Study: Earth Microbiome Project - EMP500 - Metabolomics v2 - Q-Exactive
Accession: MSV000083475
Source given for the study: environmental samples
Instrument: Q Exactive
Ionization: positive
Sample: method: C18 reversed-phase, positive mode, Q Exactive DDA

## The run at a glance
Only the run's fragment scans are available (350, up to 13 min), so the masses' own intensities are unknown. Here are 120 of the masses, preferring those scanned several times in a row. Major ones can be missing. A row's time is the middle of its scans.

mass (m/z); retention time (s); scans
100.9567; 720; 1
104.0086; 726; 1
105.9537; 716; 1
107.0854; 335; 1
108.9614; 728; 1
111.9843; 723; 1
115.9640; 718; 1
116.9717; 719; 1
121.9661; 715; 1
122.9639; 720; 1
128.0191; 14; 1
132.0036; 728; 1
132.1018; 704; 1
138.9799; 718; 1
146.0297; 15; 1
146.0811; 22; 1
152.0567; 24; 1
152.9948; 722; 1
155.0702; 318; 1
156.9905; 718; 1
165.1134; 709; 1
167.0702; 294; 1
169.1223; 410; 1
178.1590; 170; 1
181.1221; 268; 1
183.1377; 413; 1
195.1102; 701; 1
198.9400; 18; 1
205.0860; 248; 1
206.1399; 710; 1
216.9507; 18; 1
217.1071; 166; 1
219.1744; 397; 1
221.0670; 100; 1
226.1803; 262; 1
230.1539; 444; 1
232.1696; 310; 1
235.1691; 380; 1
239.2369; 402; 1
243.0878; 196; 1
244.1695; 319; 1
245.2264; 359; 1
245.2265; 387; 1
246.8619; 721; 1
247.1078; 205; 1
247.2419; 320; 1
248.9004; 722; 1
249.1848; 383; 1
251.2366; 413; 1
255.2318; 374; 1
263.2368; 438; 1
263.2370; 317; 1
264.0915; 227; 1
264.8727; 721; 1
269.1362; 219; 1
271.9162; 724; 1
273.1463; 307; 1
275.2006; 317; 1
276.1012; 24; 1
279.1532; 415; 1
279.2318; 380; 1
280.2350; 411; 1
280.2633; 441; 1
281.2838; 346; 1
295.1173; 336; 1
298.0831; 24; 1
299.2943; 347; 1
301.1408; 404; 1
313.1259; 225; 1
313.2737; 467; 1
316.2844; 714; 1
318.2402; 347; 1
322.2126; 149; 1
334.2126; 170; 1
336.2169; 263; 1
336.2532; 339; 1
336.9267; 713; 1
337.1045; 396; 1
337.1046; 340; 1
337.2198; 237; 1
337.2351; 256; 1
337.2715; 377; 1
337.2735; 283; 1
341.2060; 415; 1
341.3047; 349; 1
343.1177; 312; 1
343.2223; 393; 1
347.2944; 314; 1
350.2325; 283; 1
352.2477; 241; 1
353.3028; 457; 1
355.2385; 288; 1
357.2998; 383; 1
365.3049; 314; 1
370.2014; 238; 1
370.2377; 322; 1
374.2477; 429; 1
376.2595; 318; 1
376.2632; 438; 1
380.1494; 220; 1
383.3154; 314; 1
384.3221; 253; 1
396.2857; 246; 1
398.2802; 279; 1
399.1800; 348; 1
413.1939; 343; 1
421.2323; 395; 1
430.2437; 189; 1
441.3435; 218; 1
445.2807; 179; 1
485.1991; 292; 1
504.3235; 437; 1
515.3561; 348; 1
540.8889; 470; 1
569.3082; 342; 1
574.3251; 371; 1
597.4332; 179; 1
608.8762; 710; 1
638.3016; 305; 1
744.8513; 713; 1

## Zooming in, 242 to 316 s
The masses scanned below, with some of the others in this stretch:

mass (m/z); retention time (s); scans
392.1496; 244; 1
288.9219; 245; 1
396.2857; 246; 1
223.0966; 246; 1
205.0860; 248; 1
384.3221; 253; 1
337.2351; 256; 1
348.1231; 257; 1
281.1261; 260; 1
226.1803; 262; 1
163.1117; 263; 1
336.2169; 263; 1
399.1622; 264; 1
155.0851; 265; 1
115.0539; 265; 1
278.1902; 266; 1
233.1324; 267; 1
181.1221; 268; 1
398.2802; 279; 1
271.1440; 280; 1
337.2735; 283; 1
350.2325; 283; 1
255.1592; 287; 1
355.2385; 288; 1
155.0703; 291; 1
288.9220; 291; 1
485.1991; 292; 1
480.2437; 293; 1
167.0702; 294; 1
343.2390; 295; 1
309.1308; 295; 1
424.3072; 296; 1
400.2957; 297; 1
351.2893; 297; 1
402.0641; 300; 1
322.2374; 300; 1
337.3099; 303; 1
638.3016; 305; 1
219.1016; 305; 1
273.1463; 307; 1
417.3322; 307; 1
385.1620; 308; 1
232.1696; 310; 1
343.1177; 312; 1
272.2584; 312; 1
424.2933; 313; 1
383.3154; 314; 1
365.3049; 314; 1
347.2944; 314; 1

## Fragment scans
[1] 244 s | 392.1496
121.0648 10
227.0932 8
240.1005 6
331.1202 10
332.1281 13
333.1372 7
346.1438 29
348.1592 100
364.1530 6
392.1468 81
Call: Losses from the precursor: CO2 to 348.1592, CH2O2 to 346.1438, C2H4O2 to 332.1281. Small ions: 121.0648 C8H9O+. Tentative formulas, best first: C15H26N3O7S+, score 0.10.

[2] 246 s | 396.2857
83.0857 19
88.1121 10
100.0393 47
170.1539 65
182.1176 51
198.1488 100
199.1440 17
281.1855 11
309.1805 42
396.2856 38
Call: Likely formula C21H37N3O4 ([M+H]+, ion C21H38N3O4+).
Peaks: m/z 396.2856 precursor; m/z 309.1805 C16H25N2O4+; m/z 281.1855 C15H25N2O3+; m/z 199.1440 C10H19N2O2+; m/z 198.1488 C11H20NO2+; m/z 182.1176 C10H16NO2+; m/z 170.1539 C10H20NO+; m/z 100.0393 C4H6NO2+; m/z 88.1121 C5H14N+; m/z 83.0857 C6H11+

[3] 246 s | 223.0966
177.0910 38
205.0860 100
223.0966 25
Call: Likely formula C12H14O4 ([M+H]+, ion C12H15O4+).
Peaks: m/z 223.0966 precursor; m/z 205.0860 C12H13O3+; m/z 177.0910 C11H13O2+

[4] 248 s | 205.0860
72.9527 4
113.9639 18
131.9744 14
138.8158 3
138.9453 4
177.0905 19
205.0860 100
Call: Best ion formula, uncertain: C12H13O3+.

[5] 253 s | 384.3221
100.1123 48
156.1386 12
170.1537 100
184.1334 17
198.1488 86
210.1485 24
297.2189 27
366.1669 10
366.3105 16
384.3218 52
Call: Likely formula C21H41N3O3 ([M+H]+, ion C21H42N3O3+).
Peaks: m/z 384.3218 precursor; m/z 366.3105 C21H40N3O2+; m/z 210.1485 C12H20NO2+; m/z 198.1488 C11H20NO2+; m/z 184.1334 C10H18NO2+; m/z 170.1537 C10H20NO+; m/z 156.1386 C9H18NO+; m/z 100.1123 C6H14N+

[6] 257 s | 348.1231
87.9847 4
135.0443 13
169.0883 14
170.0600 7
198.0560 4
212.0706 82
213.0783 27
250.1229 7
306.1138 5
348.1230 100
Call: Best ion formula, uncertain: C21H18NO4+.
Peaks: m/z 348.1230 precursor; m/z 250.1229 C17H16NO+; m/z 213.0783 C13H11NO2+•; m/z 212.0706 C13H10NO2+; m/z 170.0600 C11H8NO+; m/z 169.0883 C12H11N+•; m/z 135.0443 C8H7O2+

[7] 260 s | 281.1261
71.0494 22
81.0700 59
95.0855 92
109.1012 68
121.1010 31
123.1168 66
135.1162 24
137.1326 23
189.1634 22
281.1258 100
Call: Likely formula C15H18N2O2 ([M+Na]+, ion C15H18N2NaO2+). This ion alone may not settle the call.
Peaks: m/z 281.1258 precursor; m/z 135.1162 C10H15+; m/z 123.1168 C9H15+; m/z 121.1010 C9H13+; m/z 109.1012 C8H13+; m/z 95.0855 C7H11+; m/z 81.0700 C6H9+; m/z 71.0494 C4H7O+

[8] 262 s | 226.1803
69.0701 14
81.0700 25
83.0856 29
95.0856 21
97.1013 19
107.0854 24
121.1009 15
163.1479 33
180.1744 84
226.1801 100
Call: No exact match. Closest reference: FA 13:1;O2 ([M+H-H2O]+ 227.1642), shifted by -0.9840 (+HN -O). 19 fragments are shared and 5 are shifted. That gives C13H24NO2+. Reads as O replaced by NH (such as acid to amide). The formula is firmer than the structure.
Peaks: m/z 226.1801 precursor; m/z 180.1744 C12H22N+; m/z 163.1479 C12H19+; m/z 121.1009 C9H13+; m/z 107.0854 C8H11+; m/z 97.1013 C7H13+; m/z 95.0856 C7H11+; m/z 83.0856 C6H11+; m/z 81.0700 C6H9+; m/z 69.0701 C5H9+

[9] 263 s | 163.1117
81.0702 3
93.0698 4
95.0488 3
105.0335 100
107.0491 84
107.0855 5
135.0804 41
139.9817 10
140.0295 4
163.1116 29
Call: Ion formula C11H15O+; adduct and structure open.
Peaks: m/z 163.1116 precursor; m/z 135.0804 C9H11O+; m/z 107.0855 C8H11+; m/z 107.0491 C7H7O+; m/z 105.0335 C7H5O+; m/z 93.0698 C7H9+

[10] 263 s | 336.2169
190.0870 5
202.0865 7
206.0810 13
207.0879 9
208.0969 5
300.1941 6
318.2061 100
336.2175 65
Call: Likely formula C19H29NO4 ([M+H]+, ion C19H30NO4+).
Peaks: m/z 336.2175 precursor; m/z 318.2061 C19H28NO3+; m/z 208.0969 C11H14NO3+; m/z 206.0810 C11H12NO3+; m/z 190.0870 C11H12NO2+
Candidates for C19H29NO4 [M+H]+, with the chance of each: CCCCCCCCC1CCC(=O)c2[nH]c(CO)c(OC)c(=O)c21, p=7%; COc1c(C)[nH]c2c(c1=O)C(CCCCCCC(C)O)CCC2=O (in silico), p=6%; something else, p=87%

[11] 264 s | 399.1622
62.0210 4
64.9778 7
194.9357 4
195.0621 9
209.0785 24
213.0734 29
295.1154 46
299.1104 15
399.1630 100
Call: Likely formula C17H28O9 ([M+Na]+, ion C17H28NaO9+). Likely class: Carboxylic acids and derivatives.
Peaks: m/z 399.1630 precursor; m/z 299.1104 C12H20NaO7+; m/z 295.1154 C13H20NaO6+; m/z 213.0734 C8H14NaO5+; m/z 209.0785 C9H14NaO4+; m/z 195.0621 C8H12NaO4+
Candidates for C17H28O9 [M+Na]+, with the chance of each: COC(=O)CC(C)OC(=O)CC(C)OC(=O)CC(C)OC(=O)CC(C)O (in silico), p=20%; something else, p=80%

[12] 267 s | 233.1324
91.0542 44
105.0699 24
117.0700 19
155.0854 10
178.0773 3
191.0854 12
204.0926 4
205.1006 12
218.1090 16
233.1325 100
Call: Ion formula C18H17+; adduct and structure open.
Peaks: m/z 233.1325 precursor; m/z 218.1090 C17H14+•; m/z 205.1006 C16H13+; m/z 191.0854 C15H11+; m/z 155.0854 C12H11+; m/z 117.0700 C9H9+; m/z 105.0699 C8H9+; m/z 91.0542 C7H7+

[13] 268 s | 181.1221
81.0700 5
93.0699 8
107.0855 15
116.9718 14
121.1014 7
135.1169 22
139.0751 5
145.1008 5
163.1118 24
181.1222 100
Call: [M+H]+ of Dihydroactinidiolide (C11H16O2); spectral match. CC1(C)CCCC2(C)OC(=O)C=C12. Class: Benzofurans.
Peaks: m/z 181.1222 precursor; m/z 163.1118 C11H15O+; m/z 145.1008 C11H13+; m/z 139.0751 C8H11O2+; m/z 135.1169 C10H15+; m/z 121.1014 C9H13+; m/z 107.0855 C8H11+; m/z 93.0699 C7H9+; m/z 81.0700 C6H9+

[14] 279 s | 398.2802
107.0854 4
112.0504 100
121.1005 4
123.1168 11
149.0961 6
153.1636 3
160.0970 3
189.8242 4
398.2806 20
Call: Best ion formula, uncertain: C24H36N3O2+.
Peaks: m/z 398.2806 precursor; m/z 149.0961 C10H13O+; m/z 123.1168 C9H15+; m/z 112.0504 C4H6N3O+

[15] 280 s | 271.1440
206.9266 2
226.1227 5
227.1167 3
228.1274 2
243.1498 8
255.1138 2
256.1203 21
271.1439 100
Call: Likely formula C16H18N2O2 ([M+H]+, ion C16H19N2O2+).
Peaks: m/z 271.1439 precursor; m/z 256.1203 C15H16N2O2+•; m/z 255.1138 C15H15N2O2+; m/z 243.1498 C15H19N2O+; m/z 226.1227 C15H16NO+

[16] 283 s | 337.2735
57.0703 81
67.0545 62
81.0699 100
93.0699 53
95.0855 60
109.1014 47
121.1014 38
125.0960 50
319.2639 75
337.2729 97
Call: Ion formula C21H37O3+; adduct and structure open.
Peaks: m/z 337.2729 precursor; m/z 319.2639 C21H35O2+; m/z 125.0960 C8H13O+; m/z 121.1014 C9H13+; m/z 109.1014 C8H13+; m/z 95.0855 C7H11+; m/z 93.0699 C7H9+; m/z 81.0699 C6H9+; m/z 67.0545 C5H7+; m/z 57.0703 C4H9+

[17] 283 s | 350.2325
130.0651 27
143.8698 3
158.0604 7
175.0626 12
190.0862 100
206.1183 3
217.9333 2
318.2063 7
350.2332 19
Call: Ion formula C20H32NO4+; adduct and structure open.
Peaks: m/z 350.2332 precursor; m/z 318.2063 C19H28NO3+; m/z 190.0862 C11H12NO2+; m/z 175.0626 C10H9NO2+•; m/z 158.0604 C10H8NO+; m/z 130.0651 C9H8N+

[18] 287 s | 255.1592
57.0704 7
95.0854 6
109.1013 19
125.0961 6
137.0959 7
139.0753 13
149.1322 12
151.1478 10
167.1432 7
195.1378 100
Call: Likely formula C14H22O4 ([M+H]+, ion C14H23O4+).
Peaks: m/z 195.1378 C12H19O2+; m/z 167.1432 C11H19O+; m/z 151.1478 C11H19+; m/z 149.1322 C11H17+; m/z 139.0753 C8H11O2+; m/z 137.0959 C9H13O+; m/z 125.0961 C8H13O+; m/z 109.1013 C8H13+; m/z 95.0854 C7H11+; m/z 57.0704 C4H9+

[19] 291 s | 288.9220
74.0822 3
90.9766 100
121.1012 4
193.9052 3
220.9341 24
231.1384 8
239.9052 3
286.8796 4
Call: Reads as inorganic or metal-containing ion.

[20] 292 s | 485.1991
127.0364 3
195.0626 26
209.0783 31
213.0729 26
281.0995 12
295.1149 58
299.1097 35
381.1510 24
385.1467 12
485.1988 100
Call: Likely formula C21H34O11 ([M+Na]+, ion C21H34NaO11+). Likely class: Carboxylic acids and derivatives.
Peaks: m/z 485.1988 precursor; m/z 385.1467 C16H26NaO9+; m/z 381.1510 C17H26NaO8+; m/z 299.1097 C12H20NaO7+; m/z 295.1149 C13H20NaO6+; m/z 281.0995 C12H18NaO6+; m/z 213.0729 C8H14NaO5+; m/z 209.0783 C9H14NaO4+; m/z 195.0626 C8H12NaO4+; m/z 127.0364 C4H8NaO3+
Candidates for C21H34O11 [M+Na]+, with the chance of each: COC(=O)CC(C)OC(=O)CC(C)OC(=O)CC(C)OC(=O)CC(C)OC(=O)CC(C)O (in silico), p=23%; something else, p=77%

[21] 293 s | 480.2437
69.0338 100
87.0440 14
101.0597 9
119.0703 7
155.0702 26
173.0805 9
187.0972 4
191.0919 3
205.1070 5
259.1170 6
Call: Comes out with scan 20, and together they fit one molecule, C21H34O11, as [M+Na]+ there and [M+NH4]+ here. So this ion is probably C21H38NO11+.
Peaks: m/z 259.1170 C12H19O6+; m/z 205.1070 C9H17O5+; m/z 187.0972 C9H15O4+; m/z 173.0805 C8H13O4+; m/z 155.0702 C8H11O3+; m/z 119.0703 C5H11O3+; m/z 101.0597 C5H9O2+; m/z 87.0440 C4H7O2+; m/z 69.0338 C4H5O+
Candidates for C21H34O11 [M+NH4]+, with the chance of each: COC(=O)CC(C)OC(=O)CC(C)OC(=O)CC(C)OC(=O)CC(C)OC(=O)CC(C)O (in silico), p=20%; something else, p=80%

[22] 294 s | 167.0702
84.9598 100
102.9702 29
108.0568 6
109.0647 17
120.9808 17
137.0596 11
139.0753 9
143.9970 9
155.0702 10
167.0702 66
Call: Ion formula C9H11O3+; adduct and structure open. Possibly formed in the source. Some main peaks are unassigned, so the spectrum may be mixed.

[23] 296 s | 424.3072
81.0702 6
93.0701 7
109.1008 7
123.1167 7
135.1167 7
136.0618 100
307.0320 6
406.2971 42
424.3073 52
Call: Likely formula C25H37N5O ([M+H]+, ion C25H38N5O+).
Peaks: m/z 424.3073 precursor; m/z 406.2971 C25H36N5+; m/z 136.0618 C5H6N5+; m/z 135.1167 C10H15+; m/z 123.1167 C9H15+; m/z 109.1008 C8H13+; m/z 93.0701 C7H9+; m/z 81.0702 C6H9+
Candidates for C25H37N5O [M+H]+, with the chance of each: C=C1CCCC2C1(C)CCC(C)C2(C)CCC1(C)CCn2cnc3ncnc(c32)N1O, p=42%; something else, p=58%

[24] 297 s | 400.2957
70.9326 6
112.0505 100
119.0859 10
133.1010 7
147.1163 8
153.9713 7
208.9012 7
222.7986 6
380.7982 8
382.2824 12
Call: Best ion formula, uncertain: C24H38N3O2+.
Peaks: m/z 147.1163 C11H15+; m/z 133.1010 C10H13+; m/z 119.0859 C9H11+; m/z 112.0505 C4H6N3O+
Candidates for C24H37N3O2 [M+H]+, with the chance of each: CC1(O)CCC2(C)C(CCC3C2CCC2(C)C(C(=O)Cn4nccn4)CCC32)C1, p=18%; CC1(O)CCC2(C)C(CCC3C2CCC2(C)C(C(=O)Cn4ccnn4)CCC32)C1, p=10%; CC1(O)CCC2(C)C(CCC3C2CCC2(C)C(C(=O)Cc4ncn[nH]4)CCC32)C1, p=10%; CC(C(=O)C1CCC2C3CCC4CC(C)(O)CCC4C3CCC12C)n1nccn1, p=8%; something else, p=54%

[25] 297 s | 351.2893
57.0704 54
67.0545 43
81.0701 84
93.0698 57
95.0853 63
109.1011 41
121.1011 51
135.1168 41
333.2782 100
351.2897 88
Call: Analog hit: FA 18:2;O | [M+H]+ | delta +54.0470 | +C4H6. (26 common, 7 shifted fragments) Ion C22H39O3+, neutral C22H38O3. The formula is firmer than the structure.
Peaks: m/z 351.2897 precursor; m/z 333.2782 C22H37O2+; m/z 135.1168 C10H15+; m/z 121.1011 C9H13+; m/z 109.1011 C8H13+; m/z 95.0853 C7H11+; m/z 93.0698 C7H9+; m/z 81.0701 C6H9+; m/z 67.0545 C5H7+; m/z 57.0704 C4H9+

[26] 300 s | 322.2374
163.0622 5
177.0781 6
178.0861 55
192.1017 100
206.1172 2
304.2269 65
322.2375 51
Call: Likely formula C19H31NO3 ([M+H]+, ion C19H32NO3+).
Peaks: m/z 322.2375 precursor; m/z 304.2269 C19H30NO2+; m/z 192.1017 C11H14NO2+; m/z 178.0861 C10H12NO2+

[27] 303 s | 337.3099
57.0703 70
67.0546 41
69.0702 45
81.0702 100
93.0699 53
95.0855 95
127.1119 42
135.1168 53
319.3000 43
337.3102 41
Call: Ion formula C22H41O2+; adduct and structure open.
Peaks: m/z 337.3102 precursor; m/z 319.3000 C22H39O+; m/z 135.1168 C10H15+; m/z 127.1119 C8H15O+; m/z 95.0855 C7H11+; m/z 93.0699 C7H9+; m/z 81.0702 C6H9+; m/z 69.0702 C5H9+; m/z 67.0546 C5H7+; m/z 57.0703 C4H9+

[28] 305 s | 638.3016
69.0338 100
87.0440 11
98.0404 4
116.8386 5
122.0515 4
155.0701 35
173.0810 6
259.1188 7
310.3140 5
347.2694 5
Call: [M+NH4]+ of C28H44O15, probably CC(O)CC(=O)OC(C)CC(=O)OC(C)CC(=O)OC(C)CC(=O)OC(C)CC(=O)OC(C)CC(=O)OC(C)CC(=O)O. Likely class: Carboxylic acids and derivatives.
Peaks: m/z 173.0810 C8H13O4+; m/z 155.0701 C8H11O3+; m/z 87.0440 C4H7O2+; m/z 69.0338 C4H5O+
Candidates for C28H44O15 [M+NH4]+, with the chance of each: CC(O)CC(=O)OC(C)CC(=O)OC(C)CC(=O)OC(C)CC(=O)OC(C)CC(=O)OC(C)CC(=O)OC(C)CC(=O)O, p=76%; something else, p=24%

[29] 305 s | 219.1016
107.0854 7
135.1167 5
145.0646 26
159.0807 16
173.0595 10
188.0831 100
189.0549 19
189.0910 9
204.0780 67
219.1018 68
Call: Ion formula C13H15O3+; adduct and structure open. Likely class: Naphthalenes.
Peaks: m/z 219.1018 precursor; m/z 204.0780 C12H12O3+•; m/z 189.0910 C12H13O2+; m/z 189.0549 C11H9O3+; m/z 188.0831 C12H12O2+•; m/z 173.0595 C11H9O2+; m/z 159.0807 C11H11O+; m/z 145.0646 C10H9O+; m/z 135.1167 C10H15+; m/z 107.0854 C8H11+

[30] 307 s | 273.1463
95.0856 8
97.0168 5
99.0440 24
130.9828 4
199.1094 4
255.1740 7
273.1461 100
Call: Best ion formula, uncertain: C15H22NaO3+. This ion alone may not settle the call.
Peaks: m/z 273.1461 precursor; m/z 199.1094 C12H16NaO+; m/z 99.0440 C5H7O2+; m/z 95.0856 C7H11+

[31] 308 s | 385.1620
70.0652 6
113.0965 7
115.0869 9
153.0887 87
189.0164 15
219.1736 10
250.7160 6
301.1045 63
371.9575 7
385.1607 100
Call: Best ion formula, uncertain: C20H26NaO6+.
Peaks: m/z 385.1607 precursor; m/z 301.1045 C15H18NaO5+; m/z 219.1736 C15H23O+; m/z 189.0164 C8H6NaO4+; m/z 153.0887 C7H14NaO2+; m/z 113.0965 C7H13O+

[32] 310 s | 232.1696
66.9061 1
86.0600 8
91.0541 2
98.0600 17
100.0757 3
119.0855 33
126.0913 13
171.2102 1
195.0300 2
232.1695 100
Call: Likely formula C15H21NO ([M+H]+, ion C15H22NO+). Likely class: Benzene and substituted derivatives.
Peaks: m/z 232.1695 precursor; m/z 126.0913 C7H12NO+; m/z 119.0855 C9H11+; m/z 100.0757 C5H10NO+; m/z 98.0600 C5H8NO+; m/z 91.0541 C7H7+; m/z 86.0600 C4H8NO+

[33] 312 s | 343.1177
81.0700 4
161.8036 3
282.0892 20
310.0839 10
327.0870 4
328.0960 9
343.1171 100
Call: [M+H]+ of C19H18O6; a weak lead is Tetramethylkaempferol, COc1ccc(-c2oc3cc(OC)cc(OC)c3c(=O)c2OC)cc1 or something close to it.
Peaks: m/z 343.1171 precursor; m/z 327.0870 C18H15O6+; m/z 310.0839 C18H14O5+•; m/z 282.0892 C17H14O4+•; m/z 81.0700 C6H9+

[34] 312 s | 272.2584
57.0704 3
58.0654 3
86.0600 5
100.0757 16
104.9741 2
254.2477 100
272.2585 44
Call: Likely formula C16H33NO2 ([M+H]+, ion C16H34NO2+).
Peaks: m/z 272.2585 precursor; m/z 254.2477 C16H32NO+; m/z 100.0757 C5H10NO+; m/z 86.0600 C4H8NO+
Candidates for C16H33NO2 [M+H]+, with the chance of each: CCCCCCCCCCCCN1CCOC(O)C1 (in silico), p=11%; something else, p=89%

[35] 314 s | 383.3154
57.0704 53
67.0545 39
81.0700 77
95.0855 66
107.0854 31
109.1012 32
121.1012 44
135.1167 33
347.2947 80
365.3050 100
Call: Level 3: related to FA 22:1, with +CO2 (+43.9898 Da). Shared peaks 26, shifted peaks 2. Ion C23H43O4+, neutral C23H42O4. The link is tentative.
Peaks: m/z 365.3050 C23H41O3+; m/z 347.2947 C23H39O2+; m/z 135.1167 C10H15+; m/z 121.1012 C9H13+; m/z 109.1012 C8H13+; m/z 107.0854 C8H11+; m/z 95.0855 C7H11+; m/z 81.0700 C6H9+; m/z 67.0545 C5H7+; m/z 57.0704 C4H9+

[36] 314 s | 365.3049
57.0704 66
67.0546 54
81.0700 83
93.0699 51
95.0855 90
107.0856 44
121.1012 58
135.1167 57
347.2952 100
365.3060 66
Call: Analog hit: 8-hydroxy-8-(3-octyloxiran-2-yl)octanoic acid | CCCCCCCCC1OC1C(O)CCCCCCC(=O)O | [M+H-H2O]+ | delta +68.0626 | +C5H8. 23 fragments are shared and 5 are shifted. That gives C23H41O3+. The link is tentative.
Peaks: m/z 365.3060 precursor; m/z 347.2952 C23H39O2+; m/z 135.1167 C10H15+; m/z 121.1012 C9H13+; m/z 107.0856 C8H11+; m/z 95.0855 C7H11+; m/z 93.0699 C7H9+; m/z 81.0700 C6H9+; m/z 67.0546 C5H7+; m/z 57.0704 C4H9+

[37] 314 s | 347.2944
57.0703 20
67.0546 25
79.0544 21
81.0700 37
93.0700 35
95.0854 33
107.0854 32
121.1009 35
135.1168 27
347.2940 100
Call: Ion formula C23H39O2+; adduct and structure open.
Peaks: m/z 347.2940 precursor; m/z 135.1168 C10H15+; m/z 121.1009 C9H13+; m/z 107.0854 C8H11+; m/z 95.0854 C7H11+; m/z 93.0700 C7H9+; m/z 81.0700 C6H9+; m/z 79.0544 C6H7+; m/z 67.0546 C5H7+; m/z 57.0703 C4H9+

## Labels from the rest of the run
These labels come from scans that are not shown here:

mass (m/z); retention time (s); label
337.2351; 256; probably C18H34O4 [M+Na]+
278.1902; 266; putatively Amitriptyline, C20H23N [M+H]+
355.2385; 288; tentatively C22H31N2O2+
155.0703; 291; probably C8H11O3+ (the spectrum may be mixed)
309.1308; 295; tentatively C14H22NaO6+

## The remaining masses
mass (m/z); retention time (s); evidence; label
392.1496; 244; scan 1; no label
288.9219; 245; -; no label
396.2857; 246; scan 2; probably C21H37N3O4 [M+H]+
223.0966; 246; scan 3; probably C12H14O4 [M+H]+
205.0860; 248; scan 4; tentatively C12H13O3+
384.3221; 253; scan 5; probably C21H41N3O3 [M+H]+
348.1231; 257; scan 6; tentatively C21H18NO4+
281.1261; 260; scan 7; probably C15H18N2O2 [M+Na]+
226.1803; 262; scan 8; C13H24NO2+
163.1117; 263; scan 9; C11H15O+
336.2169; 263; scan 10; probably C19H29NO4 [M+H]+
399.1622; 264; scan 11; probably C17H28O9 [M+Na]+
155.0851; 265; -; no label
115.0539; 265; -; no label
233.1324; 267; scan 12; C18H17+
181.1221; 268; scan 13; putatively Dihydroactinidiolide, C11H16O2 [M+H]+
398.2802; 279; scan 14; tentatively C24H36N3O2+
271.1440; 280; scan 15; probably C16H18N2O2 [M+H]+
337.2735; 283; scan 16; C21H37O3+
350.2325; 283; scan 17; C20H32NO4+
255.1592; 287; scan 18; probably C14H22O4 [M+H]+
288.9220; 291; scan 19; probably an inorganic or metal-containing ion
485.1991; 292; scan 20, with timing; probably [M+Na]+ of the molecule that gives 480.2437 (C21H34O11)
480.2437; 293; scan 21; probably C21H34O11 [M+NH4]+
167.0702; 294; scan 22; probably C9H11O3+ (the spectrum may be mixed)
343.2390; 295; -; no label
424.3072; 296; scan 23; probably C25H37N5O [M+H]+
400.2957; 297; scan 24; tentatively C24H38N3O2+
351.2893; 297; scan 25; probably C22H38O3 [M+H]+
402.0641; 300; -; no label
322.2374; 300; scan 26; probably C19H31NO3 [M+H]+
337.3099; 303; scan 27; C22H41O2+
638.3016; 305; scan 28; likely CC(O)CC(=O)OC(C)CC(=O)OC(C)CC(=O)OC(C)CC(=O)OC(C)CC(=O)OC(C)CC(=O)OC(C)CC(=O)O, C28H44O15 [M+NH4]+, usually a lab contaminant
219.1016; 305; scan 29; C13H15O3+
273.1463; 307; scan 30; tentatively C15H22NaO3+
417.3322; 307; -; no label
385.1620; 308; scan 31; tentatively C20H26NaO6+
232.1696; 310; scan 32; probably C15H21NO [M+H]+
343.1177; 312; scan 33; tentatively Tetramethylkaempferol or an isomer, C19H18O6 [M+H]+
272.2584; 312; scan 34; probably C16H33NO2 [M+H]+
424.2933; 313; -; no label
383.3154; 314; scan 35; C23H43O4+
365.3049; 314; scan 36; C23H41O3+
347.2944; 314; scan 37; C23H39O2+

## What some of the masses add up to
- At 293 s, 2 masses probably come from one molecule, C21H34O11: 480.2437 [M+NH4]+ and 485.1991 [M+Na]+.